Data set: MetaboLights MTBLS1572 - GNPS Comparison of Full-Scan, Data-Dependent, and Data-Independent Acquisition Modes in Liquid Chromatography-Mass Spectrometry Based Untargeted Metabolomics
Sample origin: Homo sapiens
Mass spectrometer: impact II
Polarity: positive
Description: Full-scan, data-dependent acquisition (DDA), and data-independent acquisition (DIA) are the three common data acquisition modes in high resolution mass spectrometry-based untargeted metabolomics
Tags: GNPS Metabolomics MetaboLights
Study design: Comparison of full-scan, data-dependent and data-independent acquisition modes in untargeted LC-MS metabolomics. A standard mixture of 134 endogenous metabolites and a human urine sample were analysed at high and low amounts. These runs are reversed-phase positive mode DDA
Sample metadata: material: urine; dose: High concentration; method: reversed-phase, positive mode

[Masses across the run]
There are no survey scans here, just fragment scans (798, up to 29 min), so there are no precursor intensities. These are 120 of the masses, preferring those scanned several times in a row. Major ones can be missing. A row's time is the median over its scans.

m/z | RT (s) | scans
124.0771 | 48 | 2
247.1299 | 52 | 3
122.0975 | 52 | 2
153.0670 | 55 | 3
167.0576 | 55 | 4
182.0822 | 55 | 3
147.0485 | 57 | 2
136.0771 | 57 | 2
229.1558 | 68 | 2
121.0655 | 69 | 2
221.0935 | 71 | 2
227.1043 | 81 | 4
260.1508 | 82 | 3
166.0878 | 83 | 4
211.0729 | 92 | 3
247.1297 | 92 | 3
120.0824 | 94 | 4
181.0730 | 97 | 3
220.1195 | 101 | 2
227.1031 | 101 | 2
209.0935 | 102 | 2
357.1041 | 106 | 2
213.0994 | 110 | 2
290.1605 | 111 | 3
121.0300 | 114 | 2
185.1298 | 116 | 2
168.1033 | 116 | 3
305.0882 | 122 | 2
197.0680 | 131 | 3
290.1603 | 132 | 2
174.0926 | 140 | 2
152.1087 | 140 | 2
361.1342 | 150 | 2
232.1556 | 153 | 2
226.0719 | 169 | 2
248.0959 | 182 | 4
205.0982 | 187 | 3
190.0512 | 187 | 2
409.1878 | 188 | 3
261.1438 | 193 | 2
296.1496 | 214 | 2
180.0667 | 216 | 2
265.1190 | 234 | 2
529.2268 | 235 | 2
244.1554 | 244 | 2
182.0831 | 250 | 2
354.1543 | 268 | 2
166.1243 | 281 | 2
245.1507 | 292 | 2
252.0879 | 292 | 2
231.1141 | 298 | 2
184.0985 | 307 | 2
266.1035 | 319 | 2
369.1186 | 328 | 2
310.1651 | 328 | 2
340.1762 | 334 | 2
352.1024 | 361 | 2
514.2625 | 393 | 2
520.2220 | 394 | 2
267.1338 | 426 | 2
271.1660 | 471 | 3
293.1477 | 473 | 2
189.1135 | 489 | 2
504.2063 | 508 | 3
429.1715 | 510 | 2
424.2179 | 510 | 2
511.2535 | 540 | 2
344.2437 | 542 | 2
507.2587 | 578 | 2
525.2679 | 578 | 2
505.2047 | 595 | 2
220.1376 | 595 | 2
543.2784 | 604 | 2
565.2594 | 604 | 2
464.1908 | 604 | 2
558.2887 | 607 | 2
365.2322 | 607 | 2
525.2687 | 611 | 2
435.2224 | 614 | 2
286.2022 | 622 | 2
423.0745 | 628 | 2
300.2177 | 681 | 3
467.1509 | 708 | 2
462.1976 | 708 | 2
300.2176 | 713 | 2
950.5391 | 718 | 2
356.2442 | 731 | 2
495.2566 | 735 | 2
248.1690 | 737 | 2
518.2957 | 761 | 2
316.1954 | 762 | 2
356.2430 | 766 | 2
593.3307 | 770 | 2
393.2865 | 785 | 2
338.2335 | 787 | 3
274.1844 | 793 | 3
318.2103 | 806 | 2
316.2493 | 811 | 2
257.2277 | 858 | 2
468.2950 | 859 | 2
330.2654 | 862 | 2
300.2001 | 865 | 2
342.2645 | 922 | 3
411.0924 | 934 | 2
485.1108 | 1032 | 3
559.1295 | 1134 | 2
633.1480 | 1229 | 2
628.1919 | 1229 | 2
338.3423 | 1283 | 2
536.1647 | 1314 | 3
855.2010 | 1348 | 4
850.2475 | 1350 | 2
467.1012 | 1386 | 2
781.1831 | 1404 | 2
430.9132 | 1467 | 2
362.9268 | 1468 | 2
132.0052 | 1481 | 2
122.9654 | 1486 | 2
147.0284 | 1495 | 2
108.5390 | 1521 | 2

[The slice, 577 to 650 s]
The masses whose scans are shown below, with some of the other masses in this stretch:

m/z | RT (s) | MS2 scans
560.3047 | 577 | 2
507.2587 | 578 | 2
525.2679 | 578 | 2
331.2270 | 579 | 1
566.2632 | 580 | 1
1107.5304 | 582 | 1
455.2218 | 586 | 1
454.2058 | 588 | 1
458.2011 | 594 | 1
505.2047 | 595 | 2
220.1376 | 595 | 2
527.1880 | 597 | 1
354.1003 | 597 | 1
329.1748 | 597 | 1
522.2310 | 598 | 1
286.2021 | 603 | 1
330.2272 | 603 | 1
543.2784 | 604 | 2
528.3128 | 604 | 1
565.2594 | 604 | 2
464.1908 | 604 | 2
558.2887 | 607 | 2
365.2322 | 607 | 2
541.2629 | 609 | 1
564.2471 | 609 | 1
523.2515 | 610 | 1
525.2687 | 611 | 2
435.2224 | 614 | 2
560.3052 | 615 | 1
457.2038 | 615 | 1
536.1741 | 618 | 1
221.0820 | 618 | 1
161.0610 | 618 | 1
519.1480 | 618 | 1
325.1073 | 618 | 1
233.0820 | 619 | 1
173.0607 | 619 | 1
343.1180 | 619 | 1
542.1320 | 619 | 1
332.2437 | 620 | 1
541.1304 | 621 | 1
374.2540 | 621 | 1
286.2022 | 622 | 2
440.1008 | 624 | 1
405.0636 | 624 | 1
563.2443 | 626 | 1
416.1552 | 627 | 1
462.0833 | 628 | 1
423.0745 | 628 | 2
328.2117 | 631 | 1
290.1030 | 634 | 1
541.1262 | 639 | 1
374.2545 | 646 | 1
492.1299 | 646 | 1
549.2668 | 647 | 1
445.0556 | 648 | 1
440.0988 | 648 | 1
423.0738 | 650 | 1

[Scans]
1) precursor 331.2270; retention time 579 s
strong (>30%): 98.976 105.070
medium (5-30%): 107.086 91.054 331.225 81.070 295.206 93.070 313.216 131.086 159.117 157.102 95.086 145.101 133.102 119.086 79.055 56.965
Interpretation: The ion is C21H31O3+. Possibly formed in the source. Confidence 0.99.
Fragment ions:
  79.055: C6H7+
  81.070: C6H9+
  91.054: C7H7+
  93.070: C7H9+
  95.086: C7H11+
  105.070: C8H9+
  107.086: C8H11+
  119.086: C9H11+
  131.086: C10H11+
  133.102: C10H13+
  145.101: C11H13+
  157.102: C12H13+
  159.117: C12H15+
  295.206: C21H27O+ (loss of 2 H2O)
  313.216: C21H29O2+ (loss of H2O)
  331.225: C21H31O3+ (precursor)

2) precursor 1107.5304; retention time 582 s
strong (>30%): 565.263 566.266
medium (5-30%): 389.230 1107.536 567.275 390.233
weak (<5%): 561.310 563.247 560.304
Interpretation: Best ion formula, uncertain: C54H84NaO22+. Another ion of the same compound would help confirm this. Some main peaks are unassigned, so the spectrum may be mixed.

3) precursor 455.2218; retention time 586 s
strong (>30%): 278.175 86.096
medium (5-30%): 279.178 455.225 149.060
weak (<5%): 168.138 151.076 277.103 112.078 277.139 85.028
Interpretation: Small ions: 86.096 C5H12N+. Tentative formulas, best first: C25H31N2O6+ 0.08.

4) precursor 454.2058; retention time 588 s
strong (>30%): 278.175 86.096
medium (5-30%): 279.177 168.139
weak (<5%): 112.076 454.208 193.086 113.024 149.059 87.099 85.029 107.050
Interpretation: C22H32NO9+; most likely C22H31NO9 as [M+H]+. No structure assigned. Confidence 0.98. Likely class: Organooxygen compounds.
Possible structures for C22H31NO9 [M+H]+ (probability):
  O=C(O)C1OC(Oc2cc(CCCCC(=O)N3CCCCC3)ccc2O)C(O)C(O)C1O (in silico): 12%
  O=C(O)C1OC(Oc2ccc(CCCCC(=O)N3CCCCC3)cc2O)C(O)C(O)C1O (in silico): 10%
  not listed: 78%
Fragment ions:
  86.096: C5H12N+
  168.139: C10H18NO+
  278.175: C16H24NO3+
  454.208: C22H32NO9+ (precursor)

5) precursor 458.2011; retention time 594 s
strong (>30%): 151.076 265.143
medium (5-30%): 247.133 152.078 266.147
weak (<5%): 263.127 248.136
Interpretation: C21H32NO10+; most likely C21H28O10 as [M+NH4]+. No structure assigned. Confidence 0.98. Likely class: Organooxygen compounds.
Possible structures for C21H28O10 [M+NH4]+ (probability):
  gamma-CEHC glucuronide, Cc1c(OC2OC(C(=O)O)C(O)C(O)C2O)cc2c(c1C)OC(C)(CCC(=O)O)CC2: 27%
  not listed: 73%
Fragment ions:
  151.076: C9H11O2+
  247.133: C15H19O3+
  263.127: C15H19O4+
  265.143: C15H21O4+

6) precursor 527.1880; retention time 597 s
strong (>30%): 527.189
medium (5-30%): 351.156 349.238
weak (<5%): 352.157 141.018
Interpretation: C26H32NaO10+; most likely C26H32O10 as [M+Na]+. No structure assigned. Another ion of the same compound would help confirm this. Confidence 0.86.
Fragment ions:
  141.018: C6H5O4+
  351.156: C20H24NaO4+
  527.189: C26H32NaO10+ (precursor)

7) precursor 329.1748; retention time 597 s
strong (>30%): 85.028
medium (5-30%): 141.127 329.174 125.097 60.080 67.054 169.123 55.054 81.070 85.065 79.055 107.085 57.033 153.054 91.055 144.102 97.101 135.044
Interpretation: Small ions: 97.101 C7H13+, 91.055 C7H7+, 79.055 C6H7+, 60.080 C3H10N+, 57.033 C3H5O+, 55.054 C4H7+.

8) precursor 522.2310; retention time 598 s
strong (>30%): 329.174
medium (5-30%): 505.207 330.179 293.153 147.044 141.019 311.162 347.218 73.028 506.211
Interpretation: Comes out with scan 6, and together they fit one molecule, C26H32O10, as [M+Na]+ there and [M+NH4]+ here. Without that clue: Tentative formulas, best first: C21H36N3O12+ 0.59. Under C21H36N3O12+: peaks explained: 505.207 C21H33N2O12+, 347.218 C16H31N2O6+, 293.153 C20H21O2+, 147.044 C9H7O2+, 141.019 C6H5O4+, 73.028 C3H5O2+.

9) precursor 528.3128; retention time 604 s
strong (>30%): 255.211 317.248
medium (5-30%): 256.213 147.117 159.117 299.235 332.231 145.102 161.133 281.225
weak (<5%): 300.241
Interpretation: Small ions: 161.133 C12H17+, 159.117 C12H15+, 147.117 C11H15+, 145.102 C11H13+.

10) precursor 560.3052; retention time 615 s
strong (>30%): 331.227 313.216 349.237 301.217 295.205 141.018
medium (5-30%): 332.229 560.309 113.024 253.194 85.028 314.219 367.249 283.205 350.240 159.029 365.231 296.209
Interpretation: C27H46NO11+; most likely C27H42O11 as [M+NH4]+. No structure assigned. Confidence 0.93. Likely class: Steroids and steroid derivatives.
Possible structures for C27H42O11 [M+NH4]+ (probability):
  Cortolone-3-glucuronide, CC12CC(OC3OC(C(=O)O)C(O)C(O)C3O)CCC1CCC1C2C(=O)CC2(C)C1CCC2(O)C(O)CO: 12%
  CC12CCC(OC3OC(C(=O)O)C(O)C(O)C3O)CC1CCC1C2C(=O)CC2(C)C1CCC2(O)C(O)CO: 9%
  CC12CCC(O)CC1CCC1C2C(O)CC2(C)C1CCC2(O)C(=O)COC1OC(C(=O)O)C(O)C(O)C1O: 8%
  not listed: 71%
Fragment ions:
  85.028: C4H5O2+
  113.024: C5H5O3+
  141.018: C6H5O4+
  159.029: C6H7O5+
  253.194: C19H25+
  283.205: C20H27O+
  295.205: C21H27O+
  301.217: C20H29O2+
  331.227: C21H31O3+
  349.237: C21H33O4+
  365.231: C21H33O5+
  367.249: C21H35O5+
  560.309: C27H46NO11+ (precursor)

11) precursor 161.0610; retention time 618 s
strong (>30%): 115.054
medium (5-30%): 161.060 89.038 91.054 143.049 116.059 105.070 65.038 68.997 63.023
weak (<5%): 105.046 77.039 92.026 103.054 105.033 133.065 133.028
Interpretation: The ion is C10H9O2+. Confidence 1.00.
Fragment ions:
  63.023: C5H3+ (loss of C5H6O2)
  65.038: C5H5+ (loss of C5H4O2)
  68.997: C3HO2+ (loss of C7H8)
  77.039: C6H5+ (loss of C4H4O2)
  89.038: C7H5+ (loss of C3H4O2)
  91.054: C7H7+ (loss of C3H2O2)
  105.070: C8H9+ (loss of C2O2)
  115.054: C9H7+ (loss of CH2O2)
  143.049: C10H7O+ (loss of H2O)
  161.060: C10H9O2+ (precursor)

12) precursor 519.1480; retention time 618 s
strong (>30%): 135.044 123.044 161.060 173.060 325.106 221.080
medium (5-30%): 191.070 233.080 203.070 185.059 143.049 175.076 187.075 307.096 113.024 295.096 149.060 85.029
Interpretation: Tentatively O=C(O)C1OC(Oc2ccc(C3OCC4C(c5ccc6c(c5)OCO6)OCC34)cc2O)C(O)C(O)C1O or a related isomer (C25H26O12, [M+H]+). Confidence 0.50. Likely class: Lignan glycosides.
Possible structures for C25H26O12 [M+H]+ (probability):
  O=C(O)C1OC(Oc2ccc(C3OCC4C(c5ccc6c(c5)OCO6)OCC34)cc2O)C(O)C(O)C1O: 36%
  O=C(O)C1OC(Oc2cc(C3OCC4C(c5ccc6c(c5)OCO6)OCC34)ccc2O)C(O)C(O)C1O: 8%
  not listed: 56%
Fragment ions:
  85.029: C4H5O2+
  113.024: C5H5O3+
  123.044: C7H7O2+
  135.044: C8H7O2+
  143.049: C10H7O+
  149.060: C9H9O2+
  161.060: C10H9O2+
  173.060: C11H9O2+
  175.076: C11H11O2+
  185.059: C12H9O2+
  187.075: C12H11O2+
  191.070: C11H11O3+
  203.070: C12H11O3+
  221.080: C12H13O4+
  233.080: C13H13O4+
  295.096: C18H15O4+
  307.096: C19H15O4+
  325.106: C19H17O5+

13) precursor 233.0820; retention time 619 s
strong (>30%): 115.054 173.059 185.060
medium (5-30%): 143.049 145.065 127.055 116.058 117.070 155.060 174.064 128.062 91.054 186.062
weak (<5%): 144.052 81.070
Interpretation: The ion is C13H13O4+. Confidence 0.99.
Fragment ions:
  91.054: C7H7+
  115.054: C9H7+
  117.070: C9H9+
  127.055: C10H7+
  143.049: C10H7O+ (loss of C3H6O3)
  145.065: C10H9O+ (loss of C3H4O3)
  173.059: C11H9O2+ (loss of C2H4O2)
  185.060: C12H9O2+ (loss of CH4O2)

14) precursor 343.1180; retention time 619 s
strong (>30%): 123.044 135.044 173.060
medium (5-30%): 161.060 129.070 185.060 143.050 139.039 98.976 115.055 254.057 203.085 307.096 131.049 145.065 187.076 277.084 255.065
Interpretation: Tentatively sesamin monocatechol, Oc1ccc(C2OCC3C(c4ccc5c(c4)OCO5)OCC23)cc1O (C19H18O6, [M+H]+). Confidence 0.67. Likely class: Furanoid lignans.
Possible structures for C19H18O6 [M+H]+ (probability):
  sesamin monocatechol, Oc1ccc(C2OCC3C(c4ccc5c(c4)OCO5)OCC23)cc1O: 67%
  not listed: 33%
Fragment ions:
  115.055: C9H7+
  123.044: C7H7O2+
  129.070: C10H9+
  131.049: C9H7O+
  135.044: C8H7O2+
  139.039: C7H7O3+
  143.050: C10H7O+
  145.065: C10H9O+
  161.060: C10H9O2+
  173.060: C11H9O2+
  185.060: C12H9O2+
  187.076: C12H11O2+
  203.085: C16H11+
  255.065: C15H11O4+ (loss of C4H8O2)
  277.084: C18H13O3+
  307.096: C19H15O4+ (loss of 2 H2O)

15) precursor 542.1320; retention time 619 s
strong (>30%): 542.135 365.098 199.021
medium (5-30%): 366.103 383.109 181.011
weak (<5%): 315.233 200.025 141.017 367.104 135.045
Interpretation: Best ion formula, uncertain: C25H26NaO12+. The selected precursor is its M+1 isotope peak. Confidence 0.63.

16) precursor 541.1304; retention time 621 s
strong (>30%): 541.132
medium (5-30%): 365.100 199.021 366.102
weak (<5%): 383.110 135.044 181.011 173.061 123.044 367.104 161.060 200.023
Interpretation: Elutes with scan 12, and together they fit one molecule, C25H26O12, as [M+H]+ there and [M+Na]+ here. That would make the ion C25H26NaO12+.
Possible structures for C25H26O12 [M+Na]+ (probability):
  O=C(O)C1OC(Oc2ccc(C3OCC4C(c5ccc6c(c5)OCO6)OCC34)cc2O)C(O)C(O)C1O: 17%
  O=C(O)C1OC(Oc2cc(C3OCC4C(c5ccc6c(c5)OCO6)OCC34)ccc2O)C(O)C(O)C1O: 10%
  not listed: 73%
Fragment ions:
  123.044: C7H7O2+
  135.044: C8H7O2+
  161.060: C10H9O2+
  173.061: C11H9O2+
  181.011: C6H6NaO5+
  199.021: C6H8NaO6+
  365.100: C19H18NaO6+
  541.132: C25H26NaO12+ (precursor)

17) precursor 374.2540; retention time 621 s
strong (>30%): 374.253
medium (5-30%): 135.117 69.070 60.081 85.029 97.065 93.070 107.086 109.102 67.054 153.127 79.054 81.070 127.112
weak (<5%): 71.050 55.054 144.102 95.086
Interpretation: [M+H]+ of CAR 12:1;O2, C19H35NO6 (rule-based lipid annotation).
Fragment ions:
  55.054: C4H7+
  60.081: C3H10N+
  67.054: C5H7+
  69.070: C5H9+
  71.050: C4H7O+
  79.054: C6H7+
  81.070: C6H9+
  85.029: C4H5O2+
  93.070: C7H9+
  95.086: C7H11+
  97.065: C6H9O+
  107.086: C8H11+
  109.102: C8H13+
  127.112: C8H15O+
  135.117: C10H15+
  144.102: C7H14NO2+
  153.127: C10H17O+
  374.253: C19H36NO6+ (precursor)

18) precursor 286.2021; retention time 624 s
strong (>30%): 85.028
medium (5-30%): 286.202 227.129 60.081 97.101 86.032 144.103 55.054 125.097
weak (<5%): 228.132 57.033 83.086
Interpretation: The ion is C15H28NO4+. Confidence 1.00. Likely class: Fatty Acyls.
Fragment ions:
  55.054: C4H7+
  60.081: C3H10N+
  85.028: C4H5O2+
  97.101: C7H13+
  125.097: C8H13O+
  144.103: C7H14NO2+
  227.129: C12H19O4+ (loss of C3H9N)
  286.202: C15H28NO4+ (precursor)

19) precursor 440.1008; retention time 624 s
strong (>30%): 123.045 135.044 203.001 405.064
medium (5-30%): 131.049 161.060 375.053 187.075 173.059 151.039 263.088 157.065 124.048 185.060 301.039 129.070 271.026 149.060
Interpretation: C19H22NO9S+; most likely C19H18O9S as [M+NH4]+. No structure assigned. Confidence 0.99. Likely class: Furanoid lignans.
Possible structures for C19H18O9S [M+NH4]+ (probability):
  O=S(=O)(O)Oc1ccc(C2OCC3C(c4ccc5c(c4)OCO5)OCC23)cc1O (in silico): 6%
  O=S(=O)(O)Oc1cc(C2OCC3C(c4ccc5c(c4)OCO5)OCC23)ccc1O (in silico): 5%
  not listed: 89%
Fragment ions:
  123.045: C7H7O2+
  129.070: C10H9+
  131.049: C9H7O+
  135.044: C8H7O2+
  149.060: C9H9O2+
  151.039: C8H7O3+
  157.065: C11H9O+
  161.060: C10H9O2+
  173.059: C11H9O2+
  185.060: C12H9O2+
  187.075: C12H11O2+
  203.001: C7H7O5S+
  263.088: C18H15S+
  301.039: C12H13O7S+
  375.053: C18H15O7S+
  405.064: C19H17O8S+ (loss of H2O + NH3)

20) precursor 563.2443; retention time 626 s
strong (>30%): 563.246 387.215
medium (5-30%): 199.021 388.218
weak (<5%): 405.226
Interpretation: C27H40NaO11+; most likely C27H40O11 as [M+Na]+. No structure assigned. Confidence 0.98.
Possible structures for C27H40O11 [M+Na]+ (probability):
  Tetrahydroaldosterone-3-glucuronide, CC12CCC(OC3OC(C(=O)O)C(O)C(O)C3O)CC1CCC1C2C2CC3(C(O)O2)C(C(=O)CO)CCC13: 17%
  CC12CCC(O)CC1CCC1C2C(=O)CC2(C)C1CCC2(O)C(=O)COC1OC(C(=O)O)C(O)C(O)C1O: 12%
  not listed: 71%
Fragment ions:
  199.021: C6H8NaO6+
  387.215: C21H32NaO5+
  563.246: C27H40NaO11+ (precursor)

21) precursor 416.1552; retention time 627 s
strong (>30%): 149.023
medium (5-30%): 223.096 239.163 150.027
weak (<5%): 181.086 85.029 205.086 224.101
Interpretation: Tentatively CCCCOC(=O)c1ccccc1C(=O)OC1OC(C(=O)O)C(O)C(O)C1O or a related isomer (C18H22O10, [M+NH4]+). Confidence 0.68. Likely class: Organooxygen compounds.
Fragment ions:
  149.023: C8H5O3+
  181.086: C10H13O3+
  223.096: C12H15O4+
  239.163: C14H23O3+

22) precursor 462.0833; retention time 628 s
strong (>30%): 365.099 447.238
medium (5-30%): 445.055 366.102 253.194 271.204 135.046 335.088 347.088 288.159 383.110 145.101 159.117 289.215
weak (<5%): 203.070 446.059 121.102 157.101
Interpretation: Best ion formula, uncertain: C19H21NNaO9S+. Another ion of the same compound would help confirm this. Confidence 0.86.
Fragment ions:
  121.102: C9H13+
  135.046: C8H7O2+
  145.101: C11H13+
  157.101: C12H13+
  159.117: C12H15+
  335.088: C18H16NaO5+
  365.099: C19H18NaO6+ (loss of H3NO3S)
  383.110: C19H20NaO7+ (loss of HNO2S)
  445.055: C19H18NaO9S+ (loss of NH3)

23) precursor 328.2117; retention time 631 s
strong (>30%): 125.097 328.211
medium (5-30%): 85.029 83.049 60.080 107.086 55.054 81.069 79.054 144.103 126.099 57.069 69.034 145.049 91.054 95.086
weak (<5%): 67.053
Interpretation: Best ion formula, uncertain: C17H30NO5+. Confidence 0.66.
Fragment ions:
  55.054: C4H7+
  57.069: C4H9+
  60.080: C3H10N+
  67.053: C5H7+
  69.034: C4H5O+
  79.054: C6H7+
  81.069: C6H9+
  83.049: C5H7O+
  85.029: C4H5O2+
  91.054: C7H7+
  95.086: C7H11+
  107.086: C8H11+
  125.097: C8H13O+
  144.103: C7H14NO2+
  145.049: C6H9O4+
  328.211: C17H30NO5+ (precursor)

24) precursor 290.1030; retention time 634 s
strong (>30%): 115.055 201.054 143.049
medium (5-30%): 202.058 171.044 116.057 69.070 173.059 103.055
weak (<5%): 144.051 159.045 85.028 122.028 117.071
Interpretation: The ion is C15H16NO5+. Confidence 0.97. Likely class: Carboxylic acids and derivatives.
Fragment ions:
  69.070: C5H9+
  85.028: C4H5O2+
  103.055: C8H7+
  115.055: C9H7+
  143.049: C10H7O+
  159.045: C10H7O2+
  171.044: C11H7O2+
  173.059: C11H9O2+
  201.054: C12H9O3+ (loss of C3H7NO2)

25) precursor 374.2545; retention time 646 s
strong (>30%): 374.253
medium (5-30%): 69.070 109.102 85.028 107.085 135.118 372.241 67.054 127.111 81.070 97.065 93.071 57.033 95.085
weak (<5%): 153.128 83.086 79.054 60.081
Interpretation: Lipid: CAR 12:1;O2 (C19H35NO6, [M+H]+).
Fragment ions:
  57.033: C3H5O+
  60.081: C3H10N+
  67.054: C5H7+
  69.070: C5H9+
  79.054: C6H7+
  81.070: C6H9+
  83.086: C6H11+
  85.028: C4H5O2+
  93.071: C7H9+
  95.085: C7H11+
  97.065: C6H9O+
  107.085: C8H11+
  109.102: C8H13+
  127.111: C8H15O+
  135.118: C10H15+
  153.128: C10H17O+
  374.253: C19H36NO6+ (precursor)

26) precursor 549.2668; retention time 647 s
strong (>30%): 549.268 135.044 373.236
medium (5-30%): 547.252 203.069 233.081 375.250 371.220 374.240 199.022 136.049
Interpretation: C27H42NaO10+; most likely C27H42O10 as [M+Na]+. No structure assigned. Another ion of the same compound would help confirm this. Confidence 0.76.
Fragment ions:
  135.044: C8H7O2+
  199.022: C6H8NaO6+
  373.236: C21H34NaO4+
  375.250: C21H36NaO4+
  549.268: C27H42NaO10+ (precursor)

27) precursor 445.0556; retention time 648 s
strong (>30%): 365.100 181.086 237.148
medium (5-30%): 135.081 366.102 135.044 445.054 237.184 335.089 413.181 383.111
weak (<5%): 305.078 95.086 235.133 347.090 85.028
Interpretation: C19H18NaO9S+; most likely C19H18O9S as [M+Na]+. No structure assigned. Another ion of the same compound would help confirm this. Confidence 0.91.
Fragment ions:
  85.028: C4H5O2+
  95.086: C7H11+
  135.044: C8H7O2+
  135.081: C9H11O+
  181.086: C10H13O3+
  305.078: C17H14NaO4+
  335.089: C18H16NaO5+
  347.090: C19H16NaO5+ (loss of H2O4S)
  365.100: C19H18NaO6+ (loss of SO3)
  445.054: C19H18NaO9S+ (precursor)

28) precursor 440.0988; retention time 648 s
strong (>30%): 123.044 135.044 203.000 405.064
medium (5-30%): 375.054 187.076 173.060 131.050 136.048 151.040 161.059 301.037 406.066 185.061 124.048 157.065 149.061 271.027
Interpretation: Elutes with scan 27, and together they fit one molecule, C19H18O9S, as [M+Na]+ there and [M+NH4]+ here. So this ion is probably C19H22NO9S+.
Possible structures for C19H18O9S [M+NH4]+ (probability):
  O=S(=O)(O)Oc1ccc(C2OCC3C(c4ccc5c(c4)OCO5)OCC23)cc1O (in silico): 6%
  O=S(=O)(O)Oc1cc(C2OCC3C(c4ccc5c(c4)OCO5)OCC23)ccc1O (in silico): 5%
  not listed: 89%
Fragment ions:
  123.044: C7H7O2+
  131.050: C9H7O+
  135.044: C8H7O2+
  149.061: C9H9O2+
  151.040: C8H7O3+
  157.065: C11H9O+
  161.059: C10H9O2+
  173.060: C11H9O2+
  185.061: C12H9O2+
  187.076: C12H11O2+
  203.000: C7H7O5S+
  271.027: C11H11O6S+
  375.054: C18H15O7S+
  405.064: C19H17O8S+ (loss of H2O + NH3)

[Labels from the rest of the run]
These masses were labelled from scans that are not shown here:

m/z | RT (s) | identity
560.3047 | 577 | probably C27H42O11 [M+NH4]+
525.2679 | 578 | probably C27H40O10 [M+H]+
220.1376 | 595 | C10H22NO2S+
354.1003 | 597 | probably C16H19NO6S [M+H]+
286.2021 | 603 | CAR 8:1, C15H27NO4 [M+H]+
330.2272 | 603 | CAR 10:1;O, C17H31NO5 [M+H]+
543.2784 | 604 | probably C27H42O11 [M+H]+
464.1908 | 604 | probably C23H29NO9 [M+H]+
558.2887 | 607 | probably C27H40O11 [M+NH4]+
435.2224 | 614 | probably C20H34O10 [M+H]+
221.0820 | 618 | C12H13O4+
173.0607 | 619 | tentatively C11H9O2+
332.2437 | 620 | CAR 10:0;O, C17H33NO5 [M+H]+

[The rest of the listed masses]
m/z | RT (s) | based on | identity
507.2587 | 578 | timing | probably [M+H-H2O]+ of the molecule that gives 525.2679 (C27H40O10)
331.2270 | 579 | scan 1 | C21H31O3+
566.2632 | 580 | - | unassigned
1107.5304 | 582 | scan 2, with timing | probably [2M+Na]+ of the molecule that gives 560.3047 (C27H42O11)
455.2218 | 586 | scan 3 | unassigned
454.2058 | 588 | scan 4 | probably C22H31NO9 [M+H]+
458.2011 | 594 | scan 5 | probably C21H28O10 [M+NH4]+
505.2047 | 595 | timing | probably [M+H]+ of the molecule that gives 527.1880 (C26H32O10)
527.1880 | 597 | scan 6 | probably C26H32O10 [M+Na]+
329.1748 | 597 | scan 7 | unassigned
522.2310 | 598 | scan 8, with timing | probably [M+NH4]+ of the molecule that gives 527.1880 (C26H32O10)
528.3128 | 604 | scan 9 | unassigned
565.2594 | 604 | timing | probably [M+Na]+ of the molecule that gives 543.2784 (C27H42O11)
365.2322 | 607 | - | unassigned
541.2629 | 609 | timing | probably [M+H]+ of the molecule that gives 558.2887 (C27H40O11)
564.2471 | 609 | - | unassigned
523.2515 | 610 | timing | probably [M+H-H2O]+ of the molecule that gives 558.2887 (C27H40O11)
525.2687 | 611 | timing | probably [M+H-H2O]+ of the molecule that gives 560.3052 (C27H42O11)
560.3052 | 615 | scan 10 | probably C27H42O11 [M+NH4]+
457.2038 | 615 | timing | probably [M+Na]+ of the molecule that gives 435.2224 (C20H34O10)
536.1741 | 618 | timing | probably [M+NH4]+ of the molecule that gives 519.1480 (C25H26O12)
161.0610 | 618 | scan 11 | C10H9O2+
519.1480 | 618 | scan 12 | tentatively O=C(O)C1OC(Oc2ccc(C3OCC4C(c5ccc6c(c5)OCO6)OCC34)cc2O)C(O)C(O)C1O or an isomer, C25H26O12 [M+H]+
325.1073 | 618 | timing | probably [M+H-H2O]+ of the molecule that gives 343.1180 (tentatively sesamin monocatechol)
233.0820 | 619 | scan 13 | C13H13O4+
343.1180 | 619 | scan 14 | tentatively sesamin monocatechol, C19H18O6 [M+H]+
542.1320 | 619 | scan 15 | perhaps an isotope peak of C25H26NaO12+
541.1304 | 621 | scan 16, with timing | probably [M+Na]+ of the molecule that gives 519.1480 (C25H26O12)
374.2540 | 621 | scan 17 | CAR 12:1;O2, C19H35NO6 [M+H]+
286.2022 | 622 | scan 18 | C15H28NO4+
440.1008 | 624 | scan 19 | probably C19H18O9S [M+NH4]+
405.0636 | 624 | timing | probably [M+H-H2O]+ of the molecule that gives 440.1008 (C19H18O9S)
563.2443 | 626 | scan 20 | probably C27H40O11 [M+Na]+
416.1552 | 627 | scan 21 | tentatively CCCCOC(=O)c1ccccc1C(=O)OC1OC(C(=O)O)C(O)C(O)C1O or an isomer, C18H22O10 [M+NH4]+, usually a lab contaminant
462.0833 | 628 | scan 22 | tentatively C19H21NNaO9S+
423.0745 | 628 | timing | probably [M+H]+ of the molecule that gives 440.1008 (C19H18O9S)
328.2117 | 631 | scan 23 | tentatively C17H30NO5+
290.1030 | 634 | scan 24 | C15H16NO5+
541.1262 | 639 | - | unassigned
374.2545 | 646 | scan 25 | CAR 12:1;O2, C19H35NO6 [M+H]+
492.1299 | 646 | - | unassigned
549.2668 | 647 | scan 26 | probably C27H42O10 [M+Na]+
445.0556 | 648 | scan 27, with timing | probably [M+Na]+ of the molecule that gives 440.0988 (C19H18O9S)
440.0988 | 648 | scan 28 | probably C19H18O9S [M+NH4]+
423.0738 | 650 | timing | probably [M+H]+ of the molecule that gives 440.0988 (C19H18O9S)

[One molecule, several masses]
- At 577 s, 2 masses probably come from one molecule, C27H42O11: 560.3047 [M+NH4]+ and 1107.5304 [2M+Na]+.
- At 578 s, 2 masses probably come from one molecule, C27H40O10: 525.2679 [M+H]+ and 507.2587 [M+H-H2O]+.
- At 597 s, 3 masses probably come from one molecule, C26H32O10: 527.1880 [M+Na]+, 505.2047 [M+H]+ and 522.2310 [M+NH4]+.
- At 604 s, 2 masses probably come from one molecule, C27H42O11: 543.2784 [M+H]+ and 565.2594 [M+Na]+.
- At 607 s, 3 masses probably come from one molecule, C27H40O11: 558.2887 [M+NH4]+, 541.2629 [M+H]+ and 523.2515 [M+H-H2O]+.
- At 614 s, 2 masses probably come from one molecule, C20H34O10: 435.2224 [M+H]+ and 457.2038 [M+Na]+.
- At 615 s, 2 masses probably come from one molecule, C27H42O11: 560.3052 [M+NH4]+ and 525.2687 [M+H-H2O]+.
- At 618 s, 3 masses probably come from one molecule, tentatively O=C(O)C1OC(Oc2ccc(C3OCC4C(c5ccc6c(c5)OCO6)OCC34)cc2O)C(O)C(O)C1O or an isomer (C25H26O12): 519.1480 [M+H]+, 541.1304 [M+Na]+ and 536.1741 [M+NH4]+.
- At 619 s, 2 masses probably come from one molecule, tentatively sesamin monocatechol (C19H18O6): 343.1180 [M+H]+ and 325.1073 [M+H-H2O]+.
- At 624 s, 3 masses probably come from one molecule, C19H18O9S: 440.1008 [M+NH4]+, 423.0745 [M+H]+ and 405.0636 [M+H-H2O]+.
- At 648 s, 3 masses probably come from one molecule, C19H18O9S: 440.0988 [M+NH4]+, 423.0738 [M+H]+ and 445.0556 [M+Na]+.